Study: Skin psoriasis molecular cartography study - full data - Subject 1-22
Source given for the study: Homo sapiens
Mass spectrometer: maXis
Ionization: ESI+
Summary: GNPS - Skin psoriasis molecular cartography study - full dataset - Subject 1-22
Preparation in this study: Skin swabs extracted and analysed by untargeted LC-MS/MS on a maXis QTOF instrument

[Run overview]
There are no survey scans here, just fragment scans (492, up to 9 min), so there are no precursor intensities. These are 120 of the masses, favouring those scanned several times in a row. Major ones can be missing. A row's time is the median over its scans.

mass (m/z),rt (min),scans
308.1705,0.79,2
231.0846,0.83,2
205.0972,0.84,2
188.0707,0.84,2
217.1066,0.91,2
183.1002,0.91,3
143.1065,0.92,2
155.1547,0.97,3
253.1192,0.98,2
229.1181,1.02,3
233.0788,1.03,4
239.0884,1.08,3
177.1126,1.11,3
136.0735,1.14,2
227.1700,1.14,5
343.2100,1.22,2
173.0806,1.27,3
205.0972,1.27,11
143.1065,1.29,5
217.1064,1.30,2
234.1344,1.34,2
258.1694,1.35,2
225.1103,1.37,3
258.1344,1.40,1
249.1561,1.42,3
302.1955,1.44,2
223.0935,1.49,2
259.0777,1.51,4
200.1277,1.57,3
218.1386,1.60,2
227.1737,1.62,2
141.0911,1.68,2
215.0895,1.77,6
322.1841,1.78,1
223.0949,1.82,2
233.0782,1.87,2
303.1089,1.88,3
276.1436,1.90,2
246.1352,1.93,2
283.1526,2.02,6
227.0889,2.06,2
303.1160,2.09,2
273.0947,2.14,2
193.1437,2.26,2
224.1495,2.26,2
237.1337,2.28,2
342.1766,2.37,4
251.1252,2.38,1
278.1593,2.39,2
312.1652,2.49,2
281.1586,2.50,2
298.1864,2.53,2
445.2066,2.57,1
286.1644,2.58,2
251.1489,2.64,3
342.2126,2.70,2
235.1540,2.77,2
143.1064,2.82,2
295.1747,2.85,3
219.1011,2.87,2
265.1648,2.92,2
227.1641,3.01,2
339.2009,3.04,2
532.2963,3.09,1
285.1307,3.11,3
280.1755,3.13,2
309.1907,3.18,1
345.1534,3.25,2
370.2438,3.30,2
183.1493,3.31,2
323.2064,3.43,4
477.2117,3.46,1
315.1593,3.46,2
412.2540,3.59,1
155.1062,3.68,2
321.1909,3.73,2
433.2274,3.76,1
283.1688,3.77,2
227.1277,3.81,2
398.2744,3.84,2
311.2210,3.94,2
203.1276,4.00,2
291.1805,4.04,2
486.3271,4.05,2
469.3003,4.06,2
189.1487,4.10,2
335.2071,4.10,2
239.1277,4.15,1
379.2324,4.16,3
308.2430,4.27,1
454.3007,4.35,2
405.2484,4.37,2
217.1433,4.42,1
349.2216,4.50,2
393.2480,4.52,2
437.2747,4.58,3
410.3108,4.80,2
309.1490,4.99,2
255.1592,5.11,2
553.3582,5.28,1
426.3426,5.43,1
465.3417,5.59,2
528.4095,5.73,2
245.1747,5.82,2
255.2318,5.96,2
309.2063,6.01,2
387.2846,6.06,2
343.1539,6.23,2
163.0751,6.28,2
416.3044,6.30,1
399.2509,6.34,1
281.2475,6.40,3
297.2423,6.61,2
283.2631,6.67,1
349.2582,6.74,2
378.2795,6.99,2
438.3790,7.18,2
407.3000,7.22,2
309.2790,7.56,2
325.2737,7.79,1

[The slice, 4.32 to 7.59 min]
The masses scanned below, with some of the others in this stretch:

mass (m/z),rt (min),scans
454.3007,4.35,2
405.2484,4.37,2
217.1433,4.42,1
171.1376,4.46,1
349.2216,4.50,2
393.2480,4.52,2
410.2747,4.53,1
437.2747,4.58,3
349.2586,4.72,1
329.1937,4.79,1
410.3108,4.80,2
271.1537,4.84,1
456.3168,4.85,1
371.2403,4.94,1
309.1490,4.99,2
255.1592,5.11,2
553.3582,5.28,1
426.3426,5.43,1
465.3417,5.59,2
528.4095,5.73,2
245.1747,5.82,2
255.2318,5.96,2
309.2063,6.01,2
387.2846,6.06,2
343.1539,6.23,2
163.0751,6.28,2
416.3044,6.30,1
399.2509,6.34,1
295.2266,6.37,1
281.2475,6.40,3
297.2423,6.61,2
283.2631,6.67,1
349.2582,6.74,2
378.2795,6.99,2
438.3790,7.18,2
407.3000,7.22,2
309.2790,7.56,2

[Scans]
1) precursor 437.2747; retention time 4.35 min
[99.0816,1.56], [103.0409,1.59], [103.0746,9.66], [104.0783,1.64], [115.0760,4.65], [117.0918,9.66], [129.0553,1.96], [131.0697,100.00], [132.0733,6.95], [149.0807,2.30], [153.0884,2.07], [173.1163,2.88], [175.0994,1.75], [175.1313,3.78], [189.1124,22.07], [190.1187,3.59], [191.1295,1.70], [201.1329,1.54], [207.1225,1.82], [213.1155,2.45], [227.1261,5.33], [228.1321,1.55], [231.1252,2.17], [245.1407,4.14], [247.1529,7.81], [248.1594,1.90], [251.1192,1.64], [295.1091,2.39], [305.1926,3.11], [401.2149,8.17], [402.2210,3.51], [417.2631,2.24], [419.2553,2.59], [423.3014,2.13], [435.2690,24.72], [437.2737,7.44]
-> Composition C21H41O9+; not identified further.
Annotated peaks: m/z 247.1529 C12H23O5+ loss of C9H18O4; m/z 227.1261 C12H19O4+; m/z 189.1124 C9H17O4+; m/z 131.0697 C6H11O3+; m/z 117.0918 C6H13O2+; m/z 115.0760 C6H11O2+; m/z 103.0746 C5H11O2+

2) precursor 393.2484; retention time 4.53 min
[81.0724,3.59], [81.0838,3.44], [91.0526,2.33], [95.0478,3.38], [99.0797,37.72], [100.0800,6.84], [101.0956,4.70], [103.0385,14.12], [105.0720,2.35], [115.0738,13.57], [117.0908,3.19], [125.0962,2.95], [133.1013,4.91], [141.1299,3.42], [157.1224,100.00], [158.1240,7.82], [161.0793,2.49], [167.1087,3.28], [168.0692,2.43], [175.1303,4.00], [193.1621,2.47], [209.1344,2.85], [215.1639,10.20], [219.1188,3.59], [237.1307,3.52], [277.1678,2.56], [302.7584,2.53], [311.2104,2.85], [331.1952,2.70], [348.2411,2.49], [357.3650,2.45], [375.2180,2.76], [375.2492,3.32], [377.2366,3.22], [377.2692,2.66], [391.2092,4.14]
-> Composition C19H37O8+; not identified further. This ion alone may not settle the call.
Annotated peaks: m/z 215.1639 C12H23O3+ loss of C7H14O5; m/z 157.1224 C9H17O2+; m/z 133.1013 C10H13+; m/z 103.0385 C4H7O3+; m/z 101.0956 C6H13O+; m/z 99.0797 C6H11O+

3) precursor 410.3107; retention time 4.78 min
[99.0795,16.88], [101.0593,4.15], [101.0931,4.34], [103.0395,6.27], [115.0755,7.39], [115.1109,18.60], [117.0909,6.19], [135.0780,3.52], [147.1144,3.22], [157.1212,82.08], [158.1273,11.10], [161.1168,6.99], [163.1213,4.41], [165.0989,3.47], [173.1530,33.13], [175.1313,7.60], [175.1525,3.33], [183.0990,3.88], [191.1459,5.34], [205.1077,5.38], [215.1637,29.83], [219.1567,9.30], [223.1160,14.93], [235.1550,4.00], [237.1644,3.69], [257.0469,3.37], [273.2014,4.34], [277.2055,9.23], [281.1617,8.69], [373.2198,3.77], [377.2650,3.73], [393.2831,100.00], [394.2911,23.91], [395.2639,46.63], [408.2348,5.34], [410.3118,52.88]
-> Likely formula C20H40O7 ([M+NH4]+, ion C20H44NO7+).
Annotated peaks: m/z 410.3118 C20H44NO7+ (precursor); m/z 393.2831 C20H41O7+ loss of NH3; m/z 235.1550 C11H23O5+ loss of C9H21NO2; m/z 223.1160 C9H19O6+ loss of C11H25NO; m/z 215.1637 C12H23O3+; m/z 205.1077 C9H17O5+; m/z 173.1530 C10H21O2+; m/z 161.1168 C8H17O3+; m/z 157.1212 C9H17O2+; m/z 117.0909 C6H13O2+; m/z 115.1109 C7H15O+; m/z 115.0755 C6H11O2+; m/z 103.0395 C4H7O3+; m/z 101.0593 C5H9O2+; m/z 99.0795 C6H11O+

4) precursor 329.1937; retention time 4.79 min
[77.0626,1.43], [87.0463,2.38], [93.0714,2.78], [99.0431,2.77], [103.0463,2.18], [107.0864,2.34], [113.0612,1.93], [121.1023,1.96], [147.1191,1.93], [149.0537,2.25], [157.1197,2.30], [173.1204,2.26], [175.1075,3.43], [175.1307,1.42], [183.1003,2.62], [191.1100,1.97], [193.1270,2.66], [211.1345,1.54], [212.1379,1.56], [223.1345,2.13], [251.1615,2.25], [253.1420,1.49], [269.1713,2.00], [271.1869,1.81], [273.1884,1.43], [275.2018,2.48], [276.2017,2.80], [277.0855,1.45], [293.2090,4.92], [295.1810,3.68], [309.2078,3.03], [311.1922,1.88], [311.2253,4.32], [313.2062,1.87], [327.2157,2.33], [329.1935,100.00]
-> Tentative composition C17H29O6+. This spectrum alone may not be enough to confirm it.

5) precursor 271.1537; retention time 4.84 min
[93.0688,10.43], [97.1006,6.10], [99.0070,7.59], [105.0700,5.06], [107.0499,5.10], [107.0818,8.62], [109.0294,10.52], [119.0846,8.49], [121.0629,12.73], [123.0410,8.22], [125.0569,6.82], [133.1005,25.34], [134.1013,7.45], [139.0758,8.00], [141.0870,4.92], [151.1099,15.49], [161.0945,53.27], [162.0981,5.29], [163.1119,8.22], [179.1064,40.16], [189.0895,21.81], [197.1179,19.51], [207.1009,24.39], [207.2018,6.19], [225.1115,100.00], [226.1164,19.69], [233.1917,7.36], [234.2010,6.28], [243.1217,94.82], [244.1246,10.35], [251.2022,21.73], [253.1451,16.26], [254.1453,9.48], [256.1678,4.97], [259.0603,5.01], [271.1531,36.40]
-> Likely formula C14H22O5 ([M+H]+, ion C14H23O5+).
Annotated peaks: m/z 271.1531 C14H23O5+ (precursor); m/z 253.1451 C14H21O4+ loss of H2O; m/z 243.1217 C12H19O5+ loss of C2H4; m/z 225.1115 C12H17O4+ loss of C2H6O; m/z 207.1009 C12H15O3+; m/z 197.1179 C11H17O3+ loss of C3H6O2; m/z 189.0895 C12H13O2+; m/z 179.1064 C11H15O2+ loss of C3H8O3; m/z 163.1119 C11H15O+ loss of C3H8O4; m/z 139.0758 C8H11O2+ loss of C6H12O3; m/z 133.1005 C10H13+ loss of C4H10O5; m/z 119.0846 C9H11+ loss of C5H12O5; m/z 109.0294 C6H5O2+ loss of C8H18O3; m/z 107.0499 C7H7O+ loss of C7H16O4; m/z 105.0700 C8H9+ loss of C6H14O5; m/z 99.0070 C4H3O3+ loss of C10H20O2; m/z 97.1006 C7H13+ loss of C7H10O5; m/z 93.0688 C7H9+ loss of C7H14O5

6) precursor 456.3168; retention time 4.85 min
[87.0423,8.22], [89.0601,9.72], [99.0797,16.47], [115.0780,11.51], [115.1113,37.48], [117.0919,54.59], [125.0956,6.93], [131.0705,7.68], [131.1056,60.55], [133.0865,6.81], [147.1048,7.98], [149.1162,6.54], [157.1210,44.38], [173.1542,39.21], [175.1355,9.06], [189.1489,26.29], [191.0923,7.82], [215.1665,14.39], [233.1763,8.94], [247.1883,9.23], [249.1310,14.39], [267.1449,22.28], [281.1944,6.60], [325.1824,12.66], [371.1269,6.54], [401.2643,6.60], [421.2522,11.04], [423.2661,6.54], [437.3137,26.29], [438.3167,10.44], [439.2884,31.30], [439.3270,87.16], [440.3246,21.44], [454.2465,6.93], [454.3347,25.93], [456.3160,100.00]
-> Precursor loses NH3 to 439.2884. By mass alone: 149.1162 C7H17O3+, 133.0865 C6H13O3+, 117.0919 C6H13O2+, 89.0601 C4H9O2+. No confident formula. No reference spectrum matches.

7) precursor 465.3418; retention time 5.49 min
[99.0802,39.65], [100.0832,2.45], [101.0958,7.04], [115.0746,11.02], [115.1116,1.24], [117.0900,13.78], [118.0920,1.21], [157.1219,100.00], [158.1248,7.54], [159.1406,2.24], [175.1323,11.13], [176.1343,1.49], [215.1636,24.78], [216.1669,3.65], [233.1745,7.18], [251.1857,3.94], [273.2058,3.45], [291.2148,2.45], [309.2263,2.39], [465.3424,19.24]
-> Likely formula C24H48O8 ([M+H]+, ion C24H49O8+).
Possible structures for C24H48O8 [M+H]+ (probability): C=CCOCC(C)OCC(C)OCC(C)OCC(C)OCC(C)OCC(C)OCC(C)O (in silico), p=16%; CCC(C)(C)C(=O)OCC(C)OCC(C)OCC(C)OCC(C)OCC(C)OCC(C)O, p=3%; something else, p=81%
Annotated peaks: m/z 465.3424 C24H49O8+ (precursor); m/z 233.1745 C12H25O4+; m/z 215.1636 C12H23O3+; m/z 175.1323 C9H19O3+; m/z 157.1219 C9H17O2+; m/z 117.0900 C6H13O2+; m/z 115.0746 C6H11O2+; m/z 101.0958 C6H13O+; m/z 99.0802 C6H11O+

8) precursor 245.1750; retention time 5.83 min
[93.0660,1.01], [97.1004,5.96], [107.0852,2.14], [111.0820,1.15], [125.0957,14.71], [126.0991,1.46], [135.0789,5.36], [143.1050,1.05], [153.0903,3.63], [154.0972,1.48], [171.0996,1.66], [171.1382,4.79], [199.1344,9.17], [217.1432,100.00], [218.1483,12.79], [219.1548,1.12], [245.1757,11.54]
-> Putatively Diethyl azelate (C13H24O4, [M+H]+): C(C)OC(=O)CCCCCCCC(=O)OCC.
Annotated peaks: m/z 245.1757 C13H25O4+ (precursor); m/z 217.1432 C11H21O4+ loss of C2H4; m/z 171.1382 C10H19O2+ loss of C3H6O2; m/z 125.0957 C8H13O+ loss of C5H12O3; m/z 107.0852 C8H11+; m/z 97.1004 C7H13+ loss of C6H12O4

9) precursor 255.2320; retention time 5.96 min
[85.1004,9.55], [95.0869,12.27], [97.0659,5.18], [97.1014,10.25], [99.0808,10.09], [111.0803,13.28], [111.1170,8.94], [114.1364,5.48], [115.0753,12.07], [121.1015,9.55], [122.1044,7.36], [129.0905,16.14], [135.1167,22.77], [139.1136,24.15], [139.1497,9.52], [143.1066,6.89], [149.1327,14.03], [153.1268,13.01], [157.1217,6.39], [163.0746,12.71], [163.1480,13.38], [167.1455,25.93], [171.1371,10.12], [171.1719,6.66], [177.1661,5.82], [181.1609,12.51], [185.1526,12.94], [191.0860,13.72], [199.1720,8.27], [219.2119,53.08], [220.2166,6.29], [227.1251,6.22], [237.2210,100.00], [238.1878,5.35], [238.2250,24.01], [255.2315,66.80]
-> Composition C16H31O2+; not identified further.
Annotated peaks: m/z 255.2315 C16H31O2+ (precursor); m/z 237.2210 C16H29O+ loss of H2O; m/z 219.2119 C16H27+ loss of 2 H2O; m/z 185.1526 C11H21O2+ loss of C5H10; m/z 171.1371 C10H19O2+ loss of C6H12; m/z 157.1217 C9H17O2+ loss of C7H14; m/z 153.1268 C10H17O+ loss of C6H14O; m/z 143.1066 C8H15O2+ loss of C8H16; m/z 135.1167 C10H15+; m/z 129.0905 C7H13O2+ loss of C9H18; m/z 121.1015 C9H13+; m/z 115.0753 C6H11O2+ loss of C10H20; m/z 111.1170 C8H15+ loss of C8H16O2; m/z 111.0803 C7H11O+ loss of C9H20O; m/z 99.0808 C6H11O+ loss of C10H20O; m/z 97.1014 C7H13+ loss of C9H18O2; m/z 97.0659 C6H9O+ loss of C10H22O; m/z 85.1004 C6H13+ loss of C10H18O2

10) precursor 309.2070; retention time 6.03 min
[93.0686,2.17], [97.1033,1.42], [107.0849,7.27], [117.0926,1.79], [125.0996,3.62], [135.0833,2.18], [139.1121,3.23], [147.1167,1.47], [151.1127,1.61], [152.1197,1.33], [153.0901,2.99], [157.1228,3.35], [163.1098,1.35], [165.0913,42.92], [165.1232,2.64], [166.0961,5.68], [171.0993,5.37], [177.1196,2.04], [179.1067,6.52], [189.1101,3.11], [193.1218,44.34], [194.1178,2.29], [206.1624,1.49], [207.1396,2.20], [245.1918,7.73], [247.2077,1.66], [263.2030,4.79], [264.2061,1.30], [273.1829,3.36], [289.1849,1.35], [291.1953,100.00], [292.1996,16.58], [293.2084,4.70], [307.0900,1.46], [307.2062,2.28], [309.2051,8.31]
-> Likely formula C18H28O4 ([M+H]+, ion C18H29O4+).
Possible structures for C18H28O4 [M+H]+ (probability): CCCc1oc(C(=O)CCCCCCCC(=O)O)c(C)c1C (in silico), p=13%; something else, p=87%
Annotated peaks: m/z 309.2051 C18H29O4+ (precursor); m/z 291.1953 C18H27O3+ loss of H2O; m/z 245.1918 C17H25O+ loss of CH2O2 + H2O; m/z 193.1218 C12H17O2+ loss of C6H12O2; m/z 179.1067 C11H15O2+ loss of C7H14O2; m/z 165.0913 C10H13O2+ loss of C8H16O2; m/z 107.0849 C8H11+

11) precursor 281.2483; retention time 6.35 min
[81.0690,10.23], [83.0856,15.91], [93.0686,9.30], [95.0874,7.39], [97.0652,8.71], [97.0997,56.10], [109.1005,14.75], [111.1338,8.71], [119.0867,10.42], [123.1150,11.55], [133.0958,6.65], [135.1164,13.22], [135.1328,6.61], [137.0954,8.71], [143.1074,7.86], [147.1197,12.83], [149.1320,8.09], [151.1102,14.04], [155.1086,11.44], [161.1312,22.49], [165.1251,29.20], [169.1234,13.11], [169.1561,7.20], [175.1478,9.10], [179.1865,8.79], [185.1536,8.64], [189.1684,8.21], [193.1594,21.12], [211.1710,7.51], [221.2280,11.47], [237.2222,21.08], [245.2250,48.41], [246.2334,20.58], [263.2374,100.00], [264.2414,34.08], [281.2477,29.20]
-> Lipid FA 18:2 (C18H32O2, [M+H]+); chains and positions are not fixed.
Annotated peaks: m/z 281.2477 C18H33O2+ (precursor); m/z 263.2374 C18H31O+ loss of H2O; m/z 246.2334 C18H30+•; m/z 245.2250 C18H29+ loss of 2 H2O; m/z 237.2222 C16H29O+ loss of C2H4O; m/z 221.2280 C16H29+ loss of C2H4O2; m/z 193.1594 C13H21O+ loss of C5H12O; m/z 185.1536 C11H21O2+ loss of C7H12; m/z 169.1234 C10H17O2+ loss of C8H16; m/z 149.1320 C11H17+ loss of C7H16O2; m/z 143.1074 C8H15O2+ loss of C10H18; m/z 137.0954 C9H13O+ loss of C9H20O; m/z 135.1164 C10H15+ loss of C8H18O2; m/z 119.0867 C9H11+; m/z 109.1005 C8H13+ loss of C10H20O2; m/z 97.0652 C6H9O+ loss of C12H24O; m/z 83.0856 C6H11+ loss of C12H22O2; m/z 81.0690 C6H9+

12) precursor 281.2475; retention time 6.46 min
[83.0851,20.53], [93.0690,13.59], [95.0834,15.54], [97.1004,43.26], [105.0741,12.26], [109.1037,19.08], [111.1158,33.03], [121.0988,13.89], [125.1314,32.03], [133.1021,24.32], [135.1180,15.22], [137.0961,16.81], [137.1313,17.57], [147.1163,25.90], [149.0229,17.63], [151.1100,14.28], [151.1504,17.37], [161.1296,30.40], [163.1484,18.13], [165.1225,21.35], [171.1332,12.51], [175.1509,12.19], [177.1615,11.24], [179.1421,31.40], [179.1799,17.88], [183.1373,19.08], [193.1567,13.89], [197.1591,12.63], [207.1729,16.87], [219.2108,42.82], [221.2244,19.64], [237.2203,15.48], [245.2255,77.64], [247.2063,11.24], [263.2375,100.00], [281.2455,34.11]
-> Composition C18H33O2+; not identified further.
Annotated peaks: m/z 281.2455 C18H33O2+ (precursor); m/z 263.2375 C18H31O+ loss of H2O; m/z 247.2063 C17H27O+; m/z 245.2255 C18H29+ loss of 2 H2O; m/z 237.2203 C16H29O+ loss of C2H4O; m/z 219.2108 C16H27+ loss of C2H6O2; m/z 207.1729 C14H23O+ loss of C4H10O; m/z 183.1373 C11H19O2+ loss of C7H14; m/z 179.1799 C13H23+ loss of C5H10O2; m/z 179.1421 C12H19O+ loss of C6H14O; m/z 163.1484 C12H19+ loss of C6H14O2; m/z 147.1163 C11H15+; m/z 137.1313 C10H17+ loss of C8H16O2; m/z 137.0961 C9H13O+ loss of C9H20O; m/z 135.1180 C10H15+ loss of C8H18O2; m/z 133.1021 C10H13+; m/z 125.1314 C9H17+ loss of C9H16O2; m/z 111.1158 C8H15+ loss of C10H18O2; m/z 97.1004 C7H13+ loss of C11H20O2; m/z 93.0690 C7H9+ loss of C11H24O2; m/z 83.0851 C6H11+ loss of C12H22O2

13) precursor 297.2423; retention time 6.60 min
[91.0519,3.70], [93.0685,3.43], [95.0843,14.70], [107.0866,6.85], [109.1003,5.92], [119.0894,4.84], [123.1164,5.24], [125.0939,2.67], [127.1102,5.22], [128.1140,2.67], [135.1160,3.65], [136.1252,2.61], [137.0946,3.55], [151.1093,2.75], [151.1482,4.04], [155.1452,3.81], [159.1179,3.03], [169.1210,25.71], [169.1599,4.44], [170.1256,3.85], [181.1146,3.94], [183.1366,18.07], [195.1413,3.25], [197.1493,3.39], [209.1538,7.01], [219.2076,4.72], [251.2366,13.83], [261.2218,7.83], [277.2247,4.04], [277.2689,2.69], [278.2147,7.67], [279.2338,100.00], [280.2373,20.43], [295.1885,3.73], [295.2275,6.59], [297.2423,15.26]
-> Composition C18H33O3+; not identified further.
Annotated peaks: m/z 297.2423 C18H33O3+ (precursor); m/z 279.2338 C18H31O2+ loss of H2O; m/z 261.2218 C18H29O+ loss of 2 H2O; m/z 251.2366 C17H31O+ loss of CH2O2; m/z 209.1538 C13H21O2+ loss of C5H12O; m/z 183.1366 C11H19O2+ loss of C7H14O; m/z 169.1599 C11H21O+ loss of C7H12O2; m/z 169.1210 C10H17O2+ loss of C8H16O; m/z 151.1482 C11H19+ loss of C7H14O3; m/z 123.1164 C9H15+ loss of C9H18O3; m/z 109.1003 C8H13+ loss of C10H20O3; m/z 107.0866 C8H11+ loss of C10H22O3; m/z 95.0843 C7H11+

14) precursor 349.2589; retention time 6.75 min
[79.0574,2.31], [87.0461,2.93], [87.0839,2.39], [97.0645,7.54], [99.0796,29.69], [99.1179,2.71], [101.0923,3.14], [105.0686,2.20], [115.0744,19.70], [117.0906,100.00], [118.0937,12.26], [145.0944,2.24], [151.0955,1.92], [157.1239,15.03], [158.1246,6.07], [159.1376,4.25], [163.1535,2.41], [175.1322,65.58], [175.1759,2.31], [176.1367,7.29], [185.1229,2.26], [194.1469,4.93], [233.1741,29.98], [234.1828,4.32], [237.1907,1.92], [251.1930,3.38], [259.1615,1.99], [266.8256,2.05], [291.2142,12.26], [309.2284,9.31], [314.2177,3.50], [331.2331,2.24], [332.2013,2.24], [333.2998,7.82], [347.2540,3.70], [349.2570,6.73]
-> Composition C18H37O6+; not identified further.
Annotated peaks: m/z 349.2570 C18H37O6+ (precursor); m/z 309.2284 C15H33O6+ loss of C3H4; m/z 233.1741 C12H25O4+ loss of C6H12O2; m/z 175.1322 C9H19O3+ loss of C9H18O3; m/z 159.1376 C9H19O2+ loss of C9H18O4; m/z 117.0906 C6H13O2+; m/z 115.0744 C6H11O2+; m/z 99.0796 C6H11O+; m/z 97.0645 C6H9O+

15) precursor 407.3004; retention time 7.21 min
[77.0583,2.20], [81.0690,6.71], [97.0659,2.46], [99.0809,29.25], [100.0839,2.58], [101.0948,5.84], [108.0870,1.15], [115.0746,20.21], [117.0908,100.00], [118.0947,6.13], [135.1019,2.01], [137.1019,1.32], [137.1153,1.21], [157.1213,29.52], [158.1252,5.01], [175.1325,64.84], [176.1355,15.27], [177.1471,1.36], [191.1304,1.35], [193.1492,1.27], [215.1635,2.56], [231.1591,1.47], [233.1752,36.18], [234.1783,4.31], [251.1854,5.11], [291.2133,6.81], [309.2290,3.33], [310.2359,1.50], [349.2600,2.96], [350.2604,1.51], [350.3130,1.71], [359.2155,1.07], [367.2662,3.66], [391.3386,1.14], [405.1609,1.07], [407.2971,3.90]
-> Composition C21H43O7+; not identified further.
Possible structures (probability): PPG (7), CC(O)COC(C)COC(C)COC(C)COC(C)COC(C)COC(C)CO as [M+H-H2O]+, p=7%; C=CCOCC(C)OCC(C)OCC(C)OCC(C)OCC(C)OCC(C)O as [M+H]+, p=3%; something else, p=90%
Annotated peaks: m/z 407.2971 C21H43O7+ (precursor); m/z 251.1854 C12H27O5+ loss of C9H16O2; m/z 233.1752 C12H25O4+ loss of C9H18O3; m/z 175.1325 C9H19O3+; m/z 157.1213 C9H17O2+; m/z 117.0908 C6H13O2+; m/z 115.0746 C6H11O2+; m/z 99.0809 C6H11O+; m/z 81.0690 C6H9+

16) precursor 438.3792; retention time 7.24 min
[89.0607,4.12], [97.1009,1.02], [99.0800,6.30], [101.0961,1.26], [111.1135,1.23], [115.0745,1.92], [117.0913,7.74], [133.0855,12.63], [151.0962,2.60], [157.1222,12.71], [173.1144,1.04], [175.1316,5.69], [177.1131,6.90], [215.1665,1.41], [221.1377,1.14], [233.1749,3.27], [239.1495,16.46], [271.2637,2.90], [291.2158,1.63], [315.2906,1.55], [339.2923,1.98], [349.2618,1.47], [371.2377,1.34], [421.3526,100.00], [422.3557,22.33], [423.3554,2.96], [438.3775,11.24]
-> Likely formula C23H48O6 ([M+NH4]+, ion C23H52NO6+). Likely class: Organooxygen compounds.
Possible structures for C23H48O6 [M+NH4]+ (probability): 2-[2-[2-[2-(2-tridecoxyethoxy)ethoxy]ethoxy]ethoxy]ethanol, CCCCCCCCCCCCCOCCOCCOCCOCCOCCO, p=37%; CCCCCCCCCCC(C)COCCOCCOCCOCCOCCO (in silico), p=3%; something else, p=60%
Annotated peaks: m/z 438.3775 C23H52NO6+ (precursor); m/z 421.3526 C23H49O6+ loss of NH3; m/z 239.1495 C10H23O6+ loss of C13H29N; m/z 175.1316 C9H19O3+; m/z 157.1222 C9H17O2+; m/z 117.0913 C6H13O2+; m/z 99.0800 C6H11O+

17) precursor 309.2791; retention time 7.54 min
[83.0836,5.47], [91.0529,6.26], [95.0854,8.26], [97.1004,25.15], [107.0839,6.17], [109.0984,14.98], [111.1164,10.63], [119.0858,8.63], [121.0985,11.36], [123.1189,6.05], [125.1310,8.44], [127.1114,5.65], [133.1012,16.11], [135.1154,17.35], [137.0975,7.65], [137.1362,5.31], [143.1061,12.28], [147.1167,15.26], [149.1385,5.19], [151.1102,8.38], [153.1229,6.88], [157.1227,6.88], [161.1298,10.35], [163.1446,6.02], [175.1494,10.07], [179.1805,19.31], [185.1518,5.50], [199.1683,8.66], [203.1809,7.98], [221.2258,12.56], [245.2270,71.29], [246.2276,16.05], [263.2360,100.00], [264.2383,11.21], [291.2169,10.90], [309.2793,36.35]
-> Likely formula C20H36O2 ([M+H]+, ion C20H37O2+).
Annotated peaks: m/z 309.2793 C20H37O2+ (precursor); m/z 263.2360 C18H31O+ loss of C2H6O; m/z 245.2270 C18H29+; m/z 221.2258 C16H29+ loss of C4H8O2; m/z 199.1683 C12H23O2+ loss of C8H14; m/z 179.1805 C13H23+ loss of C7H14O2; m/z 157.1227 C9H17O2+ loss of C11H20; m/z 147.1167 C11H15+; m/z 143.1061 C8H15O2+ loss of C12H22; m/z 133.1012 C10H13+; m/z 127.1114 C8H15O+ loss of C12H22O; m/z 119.0858 C9H11+; m/z 111.1164 C8H15+ loss of C12H22O2; m/z 97.1004 C7H13+; m/z 95.0854 C7H11+

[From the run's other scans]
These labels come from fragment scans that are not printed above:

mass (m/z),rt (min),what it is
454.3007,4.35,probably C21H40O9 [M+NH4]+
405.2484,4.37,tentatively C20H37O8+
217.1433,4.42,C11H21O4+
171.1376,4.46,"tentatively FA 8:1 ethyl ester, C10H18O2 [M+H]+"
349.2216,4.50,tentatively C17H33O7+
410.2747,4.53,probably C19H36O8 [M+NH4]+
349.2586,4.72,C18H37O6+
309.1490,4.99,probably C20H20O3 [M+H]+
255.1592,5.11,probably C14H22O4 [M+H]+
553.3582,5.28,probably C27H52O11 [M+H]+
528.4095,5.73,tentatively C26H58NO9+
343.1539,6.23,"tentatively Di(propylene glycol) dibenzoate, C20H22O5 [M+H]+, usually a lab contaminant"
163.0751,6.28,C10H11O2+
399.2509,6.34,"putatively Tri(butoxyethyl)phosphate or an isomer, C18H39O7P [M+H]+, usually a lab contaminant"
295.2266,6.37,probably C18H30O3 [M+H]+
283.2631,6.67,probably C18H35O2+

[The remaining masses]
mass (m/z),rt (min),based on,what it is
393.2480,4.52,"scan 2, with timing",probably [M+H]+ of the molecule that gives 410.2747 (C19H36O8)
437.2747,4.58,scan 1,C21H41O9+
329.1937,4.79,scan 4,tentatively C17H29O6+
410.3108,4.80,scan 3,probably C20H40O7 [M+NH4]+
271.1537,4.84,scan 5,probably C14H22O5 [M+H]+
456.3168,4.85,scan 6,not assigned
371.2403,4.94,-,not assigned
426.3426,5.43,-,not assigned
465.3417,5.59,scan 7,probably C24H48O8 [M+H]+
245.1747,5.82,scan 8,"putatively Diethyl azelate, C13H24O4 [M+H]+, usually a lab contaminant"
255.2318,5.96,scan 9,C16H31O2+
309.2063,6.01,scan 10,probably C18H28O4 [M+H]+
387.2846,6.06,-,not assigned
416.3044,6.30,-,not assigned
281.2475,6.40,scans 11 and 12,"FA 18:2, C18H32O2 [M+H]+"
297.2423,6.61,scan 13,C18H33O3+
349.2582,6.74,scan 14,C18H37O6+
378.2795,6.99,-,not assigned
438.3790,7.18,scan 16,probably C23H48O6 [M+NH4]+
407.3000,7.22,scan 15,C21H43O7+
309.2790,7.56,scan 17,probably C20H36O2 [M+H]+

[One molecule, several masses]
- At 4.53 min, 2 masses probably come from one molecule, C19H36O8: 410.2747 [M+NH4]+ and 393.2480 [M+H]+.